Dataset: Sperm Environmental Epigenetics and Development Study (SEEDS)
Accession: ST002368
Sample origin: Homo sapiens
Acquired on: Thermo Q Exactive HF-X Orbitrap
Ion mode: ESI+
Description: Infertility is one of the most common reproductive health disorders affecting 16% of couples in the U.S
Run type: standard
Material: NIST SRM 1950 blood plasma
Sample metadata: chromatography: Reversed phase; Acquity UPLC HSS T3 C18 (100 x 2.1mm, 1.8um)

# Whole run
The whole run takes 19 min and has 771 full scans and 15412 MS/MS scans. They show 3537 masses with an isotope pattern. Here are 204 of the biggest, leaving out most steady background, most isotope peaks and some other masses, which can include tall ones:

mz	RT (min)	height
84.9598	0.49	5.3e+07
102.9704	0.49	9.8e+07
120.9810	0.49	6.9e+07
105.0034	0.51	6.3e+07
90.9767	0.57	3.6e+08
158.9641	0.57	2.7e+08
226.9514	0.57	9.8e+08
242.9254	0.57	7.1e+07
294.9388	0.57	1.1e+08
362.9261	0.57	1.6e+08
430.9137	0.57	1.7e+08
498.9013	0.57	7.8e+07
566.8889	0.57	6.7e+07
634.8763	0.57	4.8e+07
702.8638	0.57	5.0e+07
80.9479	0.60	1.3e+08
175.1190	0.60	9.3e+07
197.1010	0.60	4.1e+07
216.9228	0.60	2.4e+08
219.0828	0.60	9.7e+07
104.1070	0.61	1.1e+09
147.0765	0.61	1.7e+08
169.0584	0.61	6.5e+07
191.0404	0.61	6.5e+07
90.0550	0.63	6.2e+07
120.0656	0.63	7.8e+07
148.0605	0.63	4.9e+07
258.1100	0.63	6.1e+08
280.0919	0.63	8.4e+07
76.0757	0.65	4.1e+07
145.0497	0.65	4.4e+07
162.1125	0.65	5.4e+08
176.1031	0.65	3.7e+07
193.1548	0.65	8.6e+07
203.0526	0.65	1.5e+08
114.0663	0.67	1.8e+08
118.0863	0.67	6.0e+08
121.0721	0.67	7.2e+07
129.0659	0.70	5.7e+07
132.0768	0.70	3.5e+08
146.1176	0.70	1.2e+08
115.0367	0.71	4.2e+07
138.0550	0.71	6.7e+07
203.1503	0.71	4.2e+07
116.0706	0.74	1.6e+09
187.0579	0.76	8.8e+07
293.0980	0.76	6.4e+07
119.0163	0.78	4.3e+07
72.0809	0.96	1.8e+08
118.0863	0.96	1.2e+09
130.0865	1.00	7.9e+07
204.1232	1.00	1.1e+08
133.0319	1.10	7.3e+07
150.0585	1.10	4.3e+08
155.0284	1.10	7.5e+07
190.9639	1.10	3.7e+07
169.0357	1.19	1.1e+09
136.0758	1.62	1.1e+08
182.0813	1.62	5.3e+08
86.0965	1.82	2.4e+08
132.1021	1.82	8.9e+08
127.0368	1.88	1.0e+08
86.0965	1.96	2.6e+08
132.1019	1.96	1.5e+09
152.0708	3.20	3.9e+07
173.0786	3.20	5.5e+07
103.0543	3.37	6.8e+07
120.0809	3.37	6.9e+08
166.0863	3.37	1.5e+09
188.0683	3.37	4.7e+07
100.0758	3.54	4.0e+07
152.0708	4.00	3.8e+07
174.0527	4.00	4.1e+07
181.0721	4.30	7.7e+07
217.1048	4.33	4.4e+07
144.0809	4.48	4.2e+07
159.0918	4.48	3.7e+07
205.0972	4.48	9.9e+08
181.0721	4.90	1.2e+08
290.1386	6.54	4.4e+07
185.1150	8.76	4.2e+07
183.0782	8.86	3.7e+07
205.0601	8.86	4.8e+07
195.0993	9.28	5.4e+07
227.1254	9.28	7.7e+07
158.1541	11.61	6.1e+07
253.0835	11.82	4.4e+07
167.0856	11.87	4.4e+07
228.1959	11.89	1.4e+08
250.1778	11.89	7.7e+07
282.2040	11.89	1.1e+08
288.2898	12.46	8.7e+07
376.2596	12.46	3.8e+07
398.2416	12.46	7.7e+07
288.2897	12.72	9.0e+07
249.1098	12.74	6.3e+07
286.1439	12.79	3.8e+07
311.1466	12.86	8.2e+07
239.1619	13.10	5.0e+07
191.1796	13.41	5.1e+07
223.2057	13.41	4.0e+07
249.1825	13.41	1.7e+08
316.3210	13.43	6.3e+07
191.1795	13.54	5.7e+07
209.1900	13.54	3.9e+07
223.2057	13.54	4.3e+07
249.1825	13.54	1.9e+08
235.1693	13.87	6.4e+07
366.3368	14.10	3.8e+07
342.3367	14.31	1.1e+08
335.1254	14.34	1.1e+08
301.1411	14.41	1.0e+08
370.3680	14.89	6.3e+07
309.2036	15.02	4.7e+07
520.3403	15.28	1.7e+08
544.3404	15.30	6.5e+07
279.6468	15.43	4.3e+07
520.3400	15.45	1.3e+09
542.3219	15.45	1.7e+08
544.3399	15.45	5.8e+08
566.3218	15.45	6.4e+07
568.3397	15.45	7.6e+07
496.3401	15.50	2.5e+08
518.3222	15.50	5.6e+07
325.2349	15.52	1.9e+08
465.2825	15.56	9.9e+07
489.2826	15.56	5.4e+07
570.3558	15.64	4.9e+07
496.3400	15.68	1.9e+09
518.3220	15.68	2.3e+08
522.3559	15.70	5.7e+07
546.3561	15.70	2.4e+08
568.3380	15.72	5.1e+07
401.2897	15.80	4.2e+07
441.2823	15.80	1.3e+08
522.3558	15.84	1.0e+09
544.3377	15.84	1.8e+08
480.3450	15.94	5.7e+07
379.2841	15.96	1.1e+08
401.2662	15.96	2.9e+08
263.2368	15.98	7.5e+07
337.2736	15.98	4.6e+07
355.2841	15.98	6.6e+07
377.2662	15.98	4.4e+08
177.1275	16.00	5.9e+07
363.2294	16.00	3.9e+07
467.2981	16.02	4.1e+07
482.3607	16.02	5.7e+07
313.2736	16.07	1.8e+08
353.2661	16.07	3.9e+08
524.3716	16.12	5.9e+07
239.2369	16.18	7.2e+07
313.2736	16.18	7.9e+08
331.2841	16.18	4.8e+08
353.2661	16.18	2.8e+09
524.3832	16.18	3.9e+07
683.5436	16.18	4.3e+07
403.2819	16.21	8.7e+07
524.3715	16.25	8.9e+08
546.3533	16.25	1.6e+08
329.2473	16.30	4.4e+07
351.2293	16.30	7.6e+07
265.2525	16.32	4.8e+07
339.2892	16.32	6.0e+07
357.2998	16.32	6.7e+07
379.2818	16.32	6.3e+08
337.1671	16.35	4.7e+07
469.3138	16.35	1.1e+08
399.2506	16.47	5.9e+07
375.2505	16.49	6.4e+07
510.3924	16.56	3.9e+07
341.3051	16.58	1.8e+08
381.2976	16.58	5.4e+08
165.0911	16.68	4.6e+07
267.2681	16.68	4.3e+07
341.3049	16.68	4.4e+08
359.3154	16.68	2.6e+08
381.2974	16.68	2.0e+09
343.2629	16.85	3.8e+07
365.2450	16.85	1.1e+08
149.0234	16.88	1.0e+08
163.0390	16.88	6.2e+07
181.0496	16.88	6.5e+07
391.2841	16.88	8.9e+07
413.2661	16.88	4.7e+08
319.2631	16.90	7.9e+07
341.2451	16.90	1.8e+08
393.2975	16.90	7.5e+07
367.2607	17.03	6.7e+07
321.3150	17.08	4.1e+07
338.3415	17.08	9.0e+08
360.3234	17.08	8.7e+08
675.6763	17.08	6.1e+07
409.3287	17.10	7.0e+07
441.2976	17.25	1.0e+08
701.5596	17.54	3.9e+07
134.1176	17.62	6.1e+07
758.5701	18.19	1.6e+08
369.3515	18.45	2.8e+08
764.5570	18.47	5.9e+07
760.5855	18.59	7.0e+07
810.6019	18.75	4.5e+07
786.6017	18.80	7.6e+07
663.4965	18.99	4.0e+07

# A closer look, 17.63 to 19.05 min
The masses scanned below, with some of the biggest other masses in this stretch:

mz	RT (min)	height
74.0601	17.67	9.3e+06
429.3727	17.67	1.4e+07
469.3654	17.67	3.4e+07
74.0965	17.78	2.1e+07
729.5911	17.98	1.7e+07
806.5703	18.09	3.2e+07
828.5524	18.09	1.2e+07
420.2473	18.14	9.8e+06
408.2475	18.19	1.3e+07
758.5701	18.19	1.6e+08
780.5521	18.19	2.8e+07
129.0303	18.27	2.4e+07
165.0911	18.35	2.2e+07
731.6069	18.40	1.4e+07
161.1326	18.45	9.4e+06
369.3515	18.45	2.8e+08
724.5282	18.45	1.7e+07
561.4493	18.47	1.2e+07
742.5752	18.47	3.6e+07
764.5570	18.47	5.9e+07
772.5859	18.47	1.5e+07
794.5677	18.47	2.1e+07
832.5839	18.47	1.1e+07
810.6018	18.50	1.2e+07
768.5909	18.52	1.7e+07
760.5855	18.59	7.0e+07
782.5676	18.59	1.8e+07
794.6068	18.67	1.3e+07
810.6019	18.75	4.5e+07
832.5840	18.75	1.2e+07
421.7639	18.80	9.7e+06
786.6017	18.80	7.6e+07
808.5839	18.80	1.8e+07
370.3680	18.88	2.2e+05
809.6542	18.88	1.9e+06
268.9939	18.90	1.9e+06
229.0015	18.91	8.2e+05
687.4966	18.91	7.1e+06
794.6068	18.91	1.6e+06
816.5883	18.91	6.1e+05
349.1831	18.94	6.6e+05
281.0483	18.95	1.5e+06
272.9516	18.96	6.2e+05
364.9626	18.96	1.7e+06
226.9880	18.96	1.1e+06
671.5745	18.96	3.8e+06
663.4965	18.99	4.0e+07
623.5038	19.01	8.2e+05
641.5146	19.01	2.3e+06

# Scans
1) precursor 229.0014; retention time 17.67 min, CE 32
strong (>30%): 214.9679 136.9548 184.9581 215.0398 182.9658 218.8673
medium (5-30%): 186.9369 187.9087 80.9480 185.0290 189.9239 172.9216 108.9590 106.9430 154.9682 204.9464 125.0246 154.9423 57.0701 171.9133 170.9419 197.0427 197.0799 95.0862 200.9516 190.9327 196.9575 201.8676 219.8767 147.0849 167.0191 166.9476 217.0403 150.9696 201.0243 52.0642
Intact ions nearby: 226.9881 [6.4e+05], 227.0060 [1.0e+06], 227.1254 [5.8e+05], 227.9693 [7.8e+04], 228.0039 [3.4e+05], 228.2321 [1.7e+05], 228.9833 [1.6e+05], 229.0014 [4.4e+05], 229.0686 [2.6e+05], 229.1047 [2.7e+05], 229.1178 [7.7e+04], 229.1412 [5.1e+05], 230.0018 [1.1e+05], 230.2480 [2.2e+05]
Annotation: Reads as inorganic or metal-containing ion. (p = 0.80) The spectrum may be mixed.

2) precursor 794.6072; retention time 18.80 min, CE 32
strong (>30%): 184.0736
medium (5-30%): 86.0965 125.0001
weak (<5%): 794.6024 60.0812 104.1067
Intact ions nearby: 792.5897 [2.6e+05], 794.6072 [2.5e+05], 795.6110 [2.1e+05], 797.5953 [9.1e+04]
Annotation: Lipid: PC O-38:5 (C46H84NO7P, [M+H]+). Sum composition; the individual chains are not resolved.
Annotated peaks: 794.6024 precursor | 184.0736 C5H15NO4P+ | 125.0001 C2H6O4P+ | 86.0965 C5H12N+

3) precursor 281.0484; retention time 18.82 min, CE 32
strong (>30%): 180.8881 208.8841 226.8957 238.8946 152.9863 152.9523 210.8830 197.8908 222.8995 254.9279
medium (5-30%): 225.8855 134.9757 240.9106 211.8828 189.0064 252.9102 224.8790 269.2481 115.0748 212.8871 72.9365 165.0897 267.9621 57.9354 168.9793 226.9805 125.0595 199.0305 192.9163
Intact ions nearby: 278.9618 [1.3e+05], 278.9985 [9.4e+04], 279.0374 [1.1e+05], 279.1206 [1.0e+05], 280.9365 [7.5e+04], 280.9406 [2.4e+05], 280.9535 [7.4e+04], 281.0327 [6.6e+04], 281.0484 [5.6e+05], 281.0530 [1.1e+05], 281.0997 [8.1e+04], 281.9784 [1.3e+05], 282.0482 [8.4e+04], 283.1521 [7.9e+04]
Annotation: Reads as inorganic or metal-containing ion. (p = 0.80) The spectrum may be mixed.

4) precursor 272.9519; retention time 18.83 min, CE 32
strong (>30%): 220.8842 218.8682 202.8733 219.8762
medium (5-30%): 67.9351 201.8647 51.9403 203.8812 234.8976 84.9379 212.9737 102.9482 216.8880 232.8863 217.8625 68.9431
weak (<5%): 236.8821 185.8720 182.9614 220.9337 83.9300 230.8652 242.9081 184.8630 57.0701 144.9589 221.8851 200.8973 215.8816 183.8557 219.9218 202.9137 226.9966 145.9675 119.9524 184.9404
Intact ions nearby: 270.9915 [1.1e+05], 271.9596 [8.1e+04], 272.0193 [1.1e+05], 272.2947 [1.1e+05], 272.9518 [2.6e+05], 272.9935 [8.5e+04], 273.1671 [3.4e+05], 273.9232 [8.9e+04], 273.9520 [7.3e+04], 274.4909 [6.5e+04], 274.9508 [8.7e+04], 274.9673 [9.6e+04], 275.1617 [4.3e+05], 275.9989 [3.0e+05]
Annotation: Reads as inorganic or metal-containing ion. (p = 0.80) The spectrum may be mixed.

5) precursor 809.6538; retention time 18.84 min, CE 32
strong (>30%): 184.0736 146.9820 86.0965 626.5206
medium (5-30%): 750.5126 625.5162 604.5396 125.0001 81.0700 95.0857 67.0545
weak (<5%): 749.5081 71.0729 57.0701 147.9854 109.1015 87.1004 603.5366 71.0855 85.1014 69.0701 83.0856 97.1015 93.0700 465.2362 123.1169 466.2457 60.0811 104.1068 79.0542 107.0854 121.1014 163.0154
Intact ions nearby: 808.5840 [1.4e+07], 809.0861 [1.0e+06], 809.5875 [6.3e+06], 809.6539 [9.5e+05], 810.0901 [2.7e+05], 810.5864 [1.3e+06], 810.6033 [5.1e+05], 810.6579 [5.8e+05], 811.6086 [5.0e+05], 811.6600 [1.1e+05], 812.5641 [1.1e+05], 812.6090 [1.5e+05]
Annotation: Composition C47H90N2O6P+; not identified further. This ion alone may not settle the call. The spectrum may be mixed.

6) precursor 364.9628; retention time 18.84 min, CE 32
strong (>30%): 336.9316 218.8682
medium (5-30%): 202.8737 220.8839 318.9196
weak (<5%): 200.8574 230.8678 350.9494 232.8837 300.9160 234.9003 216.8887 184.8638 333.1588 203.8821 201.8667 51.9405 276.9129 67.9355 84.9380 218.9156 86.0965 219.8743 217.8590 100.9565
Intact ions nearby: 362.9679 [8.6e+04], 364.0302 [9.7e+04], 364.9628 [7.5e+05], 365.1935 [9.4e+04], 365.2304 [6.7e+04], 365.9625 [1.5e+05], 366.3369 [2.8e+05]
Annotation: Reads as inorganic or metal-containing ion. (p = 0.80)

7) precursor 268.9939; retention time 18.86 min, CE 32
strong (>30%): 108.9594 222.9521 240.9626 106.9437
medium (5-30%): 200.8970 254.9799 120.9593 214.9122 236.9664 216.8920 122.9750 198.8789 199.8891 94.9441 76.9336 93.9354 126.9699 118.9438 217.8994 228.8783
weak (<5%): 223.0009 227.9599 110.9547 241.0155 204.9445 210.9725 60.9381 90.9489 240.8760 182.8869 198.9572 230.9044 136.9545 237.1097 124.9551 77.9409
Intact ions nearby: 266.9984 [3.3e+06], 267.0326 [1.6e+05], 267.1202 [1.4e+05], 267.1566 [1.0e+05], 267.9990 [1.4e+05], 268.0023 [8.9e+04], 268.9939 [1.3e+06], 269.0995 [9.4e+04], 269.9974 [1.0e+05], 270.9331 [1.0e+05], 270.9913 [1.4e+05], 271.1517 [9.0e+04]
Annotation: Reads as inorganic or metal-containing ion. (p = 0.80)

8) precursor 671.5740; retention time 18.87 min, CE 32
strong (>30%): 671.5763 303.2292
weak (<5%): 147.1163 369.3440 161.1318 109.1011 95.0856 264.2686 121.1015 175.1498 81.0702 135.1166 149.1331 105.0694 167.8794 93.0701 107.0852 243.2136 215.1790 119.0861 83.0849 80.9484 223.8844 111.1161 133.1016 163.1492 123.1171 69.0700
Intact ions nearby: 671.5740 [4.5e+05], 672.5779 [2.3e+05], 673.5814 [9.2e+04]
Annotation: Tentatively the lipid CE 18:2 (C45H76O2, [M+Na]+). (p = 0.55).
Annotated peaks: 671.5763 precursor | 303.2292 C18H32NaO2+ | 161.1318 C12H17+ | 147.1163 C11H15+ | 121.1015 C9H13+ | 109.1011 C8H13+ | 95.0856 C7H11+

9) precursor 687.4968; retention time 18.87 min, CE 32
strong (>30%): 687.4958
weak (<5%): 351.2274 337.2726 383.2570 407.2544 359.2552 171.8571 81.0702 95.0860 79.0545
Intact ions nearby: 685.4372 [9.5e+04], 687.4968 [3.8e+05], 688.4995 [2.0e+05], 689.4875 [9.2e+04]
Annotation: Ion formula probably C43H68NaO5+. This ion alone may not settle the call. (p = 0.88).
Annotated peaks: 687.4958 precursor | 383.2570 C23H36NaO3+ | 359.2552 C21H36NaO3+ | 337.2726 C19H38NaO3+ | 95.0860 C7H11+ | 81.0702 C6H9+ | 79.0545 C6H7+

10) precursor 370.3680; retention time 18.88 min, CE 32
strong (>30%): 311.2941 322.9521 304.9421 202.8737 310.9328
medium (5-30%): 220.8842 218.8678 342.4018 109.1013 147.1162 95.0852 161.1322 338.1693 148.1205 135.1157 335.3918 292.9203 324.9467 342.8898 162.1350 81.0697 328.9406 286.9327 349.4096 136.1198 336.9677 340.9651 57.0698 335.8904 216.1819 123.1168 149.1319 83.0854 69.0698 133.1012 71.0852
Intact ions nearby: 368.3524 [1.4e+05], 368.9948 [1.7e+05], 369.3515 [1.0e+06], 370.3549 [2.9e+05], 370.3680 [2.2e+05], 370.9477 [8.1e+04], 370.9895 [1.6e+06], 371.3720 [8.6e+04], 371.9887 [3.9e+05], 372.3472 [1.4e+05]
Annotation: Neutral losses: C3H9N to 311.2941. Fragments with one fitting formula: 161.1322 C12H17+, 133.1012 C10H13+, 123.1168 C9H15+, 109.1013 C8H13+, 95.0852 C7H11+, 83.0854 C6H11+, 81.0697 C6H9+, 71.0852 C5H11+, 69.0698 C5H9+, 57.0698 C4H9+. The spectrum may be mixed.

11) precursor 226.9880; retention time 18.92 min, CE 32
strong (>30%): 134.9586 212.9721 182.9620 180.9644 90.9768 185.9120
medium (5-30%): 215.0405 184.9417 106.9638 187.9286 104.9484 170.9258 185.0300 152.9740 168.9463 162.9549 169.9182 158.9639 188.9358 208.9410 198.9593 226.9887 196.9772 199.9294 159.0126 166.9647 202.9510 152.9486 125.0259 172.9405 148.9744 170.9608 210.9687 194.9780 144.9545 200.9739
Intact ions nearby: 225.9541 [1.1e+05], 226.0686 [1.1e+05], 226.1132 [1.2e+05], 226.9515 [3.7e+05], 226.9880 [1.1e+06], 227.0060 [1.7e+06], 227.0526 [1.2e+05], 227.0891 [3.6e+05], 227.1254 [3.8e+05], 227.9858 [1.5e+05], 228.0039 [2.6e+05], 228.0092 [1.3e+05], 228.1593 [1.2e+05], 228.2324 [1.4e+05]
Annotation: Reads as inorganic or metal-containing ion. (p = 0.80) The spectrum may be mixed.

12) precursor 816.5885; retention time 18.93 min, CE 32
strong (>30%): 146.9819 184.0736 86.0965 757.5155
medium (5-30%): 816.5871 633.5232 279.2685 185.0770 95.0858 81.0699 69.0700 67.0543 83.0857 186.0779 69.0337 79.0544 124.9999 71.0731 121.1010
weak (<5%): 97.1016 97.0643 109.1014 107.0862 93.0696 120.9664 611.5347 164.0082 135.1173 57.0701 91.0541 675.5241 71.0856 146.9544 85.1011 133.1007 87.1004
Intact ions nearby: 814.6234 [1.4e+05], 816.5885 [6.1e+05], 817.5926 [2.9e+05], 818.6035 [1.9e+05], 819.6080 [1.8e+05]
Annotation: Elutes with scan 2, and together they fit one molecule, C46H84NO7P, as [M+H]+ there and [M+Na]+ here. That would make the ion C46H84NNaO7P+.
Annotated peaks: 816.5871 precursor | 757.5155 C43H75NaO7P+ loss of C3H9N | 279.2685 C19H35O+ | 146.9819 C2H5NaO4P+ | 121.1010 C9H13+ | 109.1014 C8H13+ | 107.0862 C8H11+ | 97.1016 C7H13+ | 97.0643 C6H9O+ | 95.0858 C7H11+ | 93.0696 C7H9+ | 86.0965 C5H12N+ | 83.0857 C6H11+ | 81.0699 C6H9+ | 79.0544 C6H7+ | 69.0700 C5H9+ | 69.0337 C4H5O+ | 67.0543 C5H7+

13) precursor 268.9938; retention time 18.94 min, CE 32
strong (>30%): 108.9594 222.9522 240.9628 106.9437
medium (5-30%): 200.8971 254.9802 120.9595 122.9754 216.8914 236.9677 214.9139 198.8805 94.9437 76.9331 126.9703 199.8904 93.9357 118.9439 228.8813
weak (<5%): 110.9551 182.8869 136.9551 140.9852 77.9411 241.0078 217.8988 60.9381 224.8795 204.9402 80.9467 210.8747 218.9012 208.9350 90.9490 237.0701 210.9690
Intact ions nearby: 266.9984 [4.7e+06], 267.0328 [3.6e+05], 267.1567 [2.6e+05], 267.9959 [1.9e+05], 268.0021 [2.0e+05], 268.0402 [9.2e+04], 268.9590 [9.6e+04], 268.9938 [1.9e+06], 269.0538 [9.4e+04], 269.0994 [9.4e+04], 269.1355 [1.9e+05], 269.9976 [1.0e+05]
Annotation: Reads as inorganic or metal-containing ion. (p = 0.80)

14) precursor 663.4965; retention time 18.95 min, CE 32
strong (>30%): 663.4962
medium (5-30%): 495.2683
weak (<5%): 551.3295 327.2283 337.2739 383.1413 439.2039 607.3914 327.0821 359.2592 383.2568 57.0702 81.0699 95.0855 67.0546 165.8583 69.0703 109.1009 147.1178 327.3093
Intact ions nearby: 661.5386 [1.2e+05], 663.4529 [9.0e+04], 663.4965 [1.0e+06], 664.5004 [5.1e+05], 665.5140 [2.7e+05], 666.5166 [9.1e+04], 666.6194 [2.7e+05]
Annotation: Ion formula probably C41H68NaO5+. This ion alone may not settle the call.

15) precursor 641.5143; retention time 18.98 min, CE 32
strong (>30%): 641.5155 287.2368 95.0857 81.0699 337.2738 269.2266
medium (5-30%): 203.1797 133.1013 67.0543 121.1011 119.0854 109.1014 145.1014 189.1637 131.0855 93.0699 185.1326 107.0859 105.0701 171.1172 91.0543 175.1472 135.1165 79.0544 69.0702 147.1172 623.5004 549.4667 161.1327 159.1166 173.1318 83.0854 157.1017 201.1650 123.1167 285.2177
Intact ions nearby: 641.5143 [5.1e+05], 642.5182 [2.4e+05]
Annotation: Ion formula probably C41H69O5+.
Annotated peaks: 641.5155 precursor | 549.4667 C38H61O2+ loss of C3H8O3 | 337.2738 C21H37O3+ | 287.2368 C20H31O+ | 269.2266 C20H29+ | 203.1797 C15H23+ | 189.1637 C14H21+ | 185.1326 C14H17+ | 173.1318 C13H17+ | 171.1172 C13H15+ | 161.1327 C12H17+ | 159.1166 C12H15+ | 157.1017 C12H13+ | 147.1172 C11H15+ | 145.1014 C11H13+ | 135.1165 C10H15+ | 133.1013 C10H13+ | 131.0855 C10H11+ | 123.1167 C9H15+ | 121.1011 C9H13+ | 119.0854 C9H11+ | 109.1014 C8H13+ | 107.0859 C8H11+ | 105.0701 C8H9+ | 95.0857 C7H11+ | 93.0699 C7H9+ | 91.0543 C7H7+ | 83.0854 C6H11+ | 81.0699 C6H9+ | 79.0544 C6H7+ | 69.0702 C5H9+ | 67.0543 C5H7+

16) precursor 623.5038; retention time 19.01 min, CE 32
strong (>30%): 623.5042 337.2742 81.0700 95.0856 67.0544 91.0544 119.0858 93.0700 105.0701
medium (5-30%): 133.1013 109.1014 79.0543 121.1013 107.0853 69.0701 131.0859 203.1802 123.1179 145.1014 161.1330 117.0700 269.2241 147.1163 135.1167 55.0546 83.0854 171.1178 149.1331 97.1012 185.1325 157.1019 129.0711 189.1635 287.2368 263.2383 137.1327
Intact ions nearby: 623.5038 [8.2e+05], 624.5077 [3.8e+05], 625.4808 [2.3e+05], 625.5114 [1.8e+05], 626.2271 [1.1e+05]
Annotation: Ion formula probably C41H67O4+.
Annotated peaks: 623.5042 precursor | 337.2742 C21H37O3+ | 287.2368 C20H31O+ | 203.1802 C15H23+ | 189.1635 C14H21+ | 185.1325 C14H17+ | 171.1178 C13H15+ | 161.1330 C12H17+ | 157.1019 C12H13+ | 149.1331 C11H17+ | 147.1163 C11H15+ | 145.1014 C11H13+ | 137.1327 C10H17+ | 135.1167 C10H15+ | 133.1013 C10H13+ | 131.0859 C10H11+ | 123.1179 C9H15+ | 121.1013 C9H13+ | 119.0858 C9H11+ | 117.0700 C9H9+ | 109.1014 C8H13+ | 107.0853 C8H11+ | 105.0701 C8H9+ | 97.1012 C7H13+ | 95.0856 C7H11+ | 93.0700 C7H9+ | 91.0544 C7H7+ | 83.0854 C6H11+ | 81.0700 C6H9+ | 79.0543 C6H7+ | 69.0701 C5H9+ | 67.0544 C5H7+ | 55.0546 C4H7+

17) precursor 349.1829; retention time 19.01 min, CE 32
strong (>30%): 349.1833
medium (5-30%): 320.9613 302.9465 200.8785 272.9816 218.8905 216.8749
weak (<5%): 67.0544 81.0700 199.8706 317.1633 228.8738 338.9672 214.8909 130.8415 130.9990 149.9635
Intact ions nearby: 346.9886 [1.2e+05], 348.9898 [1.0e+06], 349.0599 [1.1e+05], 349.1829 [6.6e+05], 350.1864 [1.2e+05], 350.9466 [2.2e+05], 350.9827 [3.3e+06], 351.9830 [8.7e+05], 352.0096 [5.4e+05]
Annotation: Fragments with one fitting formula: 81.0700 C6H9+, 67.0544 C5H7+. The spectrum may be mixed.

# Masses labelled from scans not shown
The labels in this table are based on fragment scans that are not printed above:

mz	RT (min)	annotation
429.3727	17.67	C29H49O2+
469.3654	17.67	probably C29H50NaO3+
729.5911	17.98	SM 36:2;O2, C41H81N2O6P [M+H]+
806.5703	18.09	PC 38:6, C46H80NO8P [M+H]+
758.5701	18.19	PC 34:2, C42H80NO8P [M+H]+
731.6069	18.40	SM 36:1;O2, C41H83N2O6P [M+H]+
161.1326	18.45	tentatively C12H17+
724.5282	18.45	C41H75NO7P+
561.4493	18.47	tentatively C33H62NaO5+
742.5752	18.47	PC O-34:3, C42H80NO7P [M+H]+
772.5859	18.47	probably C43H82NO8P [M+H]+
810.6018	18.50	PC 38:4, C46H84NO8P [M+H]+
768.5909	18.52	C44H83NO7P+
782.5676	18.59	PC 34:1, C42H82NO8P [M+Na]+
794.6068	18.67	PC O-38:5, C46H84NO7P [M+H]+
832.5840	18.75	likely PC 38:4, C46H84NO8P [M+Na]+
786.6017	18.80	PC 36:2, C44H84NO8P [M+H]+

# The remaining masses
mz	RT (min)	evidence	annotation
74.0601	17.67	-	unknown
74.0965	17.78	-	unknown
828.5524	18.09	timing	probably [M+Na]+ of the molecule that gives 806.5703 (PC 38:6)
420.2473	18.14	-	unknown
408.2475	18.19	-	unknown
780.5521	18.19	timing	probably [M+Na]+ of the molecule that gives 758.5701 (PC 34:2)
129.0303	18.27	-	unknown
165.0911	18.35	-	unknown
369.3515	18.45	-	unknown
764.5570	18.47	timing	probably [M+Na]+ of the molecule that gives 742.5752 (PC O-34:3)
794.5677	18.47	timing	probably [M+Na]+ of the molecule that gives 772.5859 (C43H82NO8P)
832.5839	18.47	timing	probably [M+Na]+ of the molecule that gives 810.6018 (PC 38:4)
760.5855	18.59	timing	probably [M+H]+ of the molecule that gives 782.5676 (PC 34:1)
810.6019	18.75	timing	probably [M+H]+ of the molecule that gives 832.5840 (likely PC 38:4)
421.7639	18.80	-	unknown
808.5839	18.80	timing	probably [M+Na]+ of the molecule that gives 786.6017 (PC 36:2)
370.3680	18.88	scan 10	unknown
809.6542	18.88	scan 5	probably C47H90N2O6P+ (the spectrum may be mixed)
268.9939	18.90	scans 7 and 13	probably an inorganic or metal-containing ion
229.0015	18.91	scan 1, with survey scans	probably an isotope peak of 227.0060
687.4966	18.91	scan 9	tentatively C43H68NaO5+
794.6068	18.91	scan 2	PC O-38:5, C46H84NO7P [M+H]+
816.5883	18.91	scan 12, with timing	probably [M+Na]+ of the molecule that gives 794.6068 (PC O-38:5)
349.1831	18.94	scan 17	unknown
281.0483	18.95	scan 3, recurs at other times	probably an inorganic or metal-containing ion (perhaps background, or a peak's tail)
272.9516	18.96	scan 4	probably an inorganic or metal-containing ion
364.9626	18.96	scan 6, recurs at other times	probably an inorganic or metal-containing ion (perhaps background, or a peak's tail)
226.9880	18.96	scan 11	probably an inorganic or metal-containing ion
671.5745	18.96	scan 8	tentatively CE 18:2, C45H76O2 [M+Na]+
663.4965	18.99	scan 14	tentatively C41H68NaO5+
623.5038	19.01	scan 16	tentatively C41H67O4+
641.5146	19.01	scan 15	tentatively C41H69O5+

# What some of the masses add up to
- At 18.09 min, 2 masses probably come from one molecule, PC 38:6 (C46H80NO8P): 806.5703 [M+H]+ and 828.5524 [M+Na]+.
- At 18.19 min, 2 masses probably come from one molecule, PC 34:2 (C42H80NO8P): 758.5701 [M+H]+ and 780.5521 [M+Na]+.
- At 18.47 min, 2 masses probably come from one molecule, PC O-34:3 (C42H80NO7P): 742.5752 [M+H]+ and 764.5570 [M+Na]+.
- At 18.47 min, 2 masses probably come from one molecule, C43H82NO8P: 772.5859 [M+H]+ and 794.5677 [M+Na]+.
- At 18.50 min, 2 masses probably come from one molecule, PC 38:4 (C46H84NO8P): 810.6018 [M+H]+ and 832.5839 [M+Na]+.
- At 18.59 min, 2 masses probably come from one molecule, PC 34:1 (C42H82NO8P): 782.5676 [M+Na]+ and 760.5855 [M+H]+.
- At 18.75 min, 2 masses probably come from one molecule, likely PC 38:4 (C46H84NO8P): 832.5840 [M+Na]+ and 810.6019 [M+H]+.
- At 18.80 min, 2 masses probably come from one molecule, PC 36:2 (C44H84NO8P): 786.6017 [M+H]+ and 808.5839 [M+Na]+.
- At 18.91 min, 2 masses probably come from one molecule, PC O-38:5 (C46H84NO7P): 794.6068 [M+H]+ and 816.5883 [M+Na]+.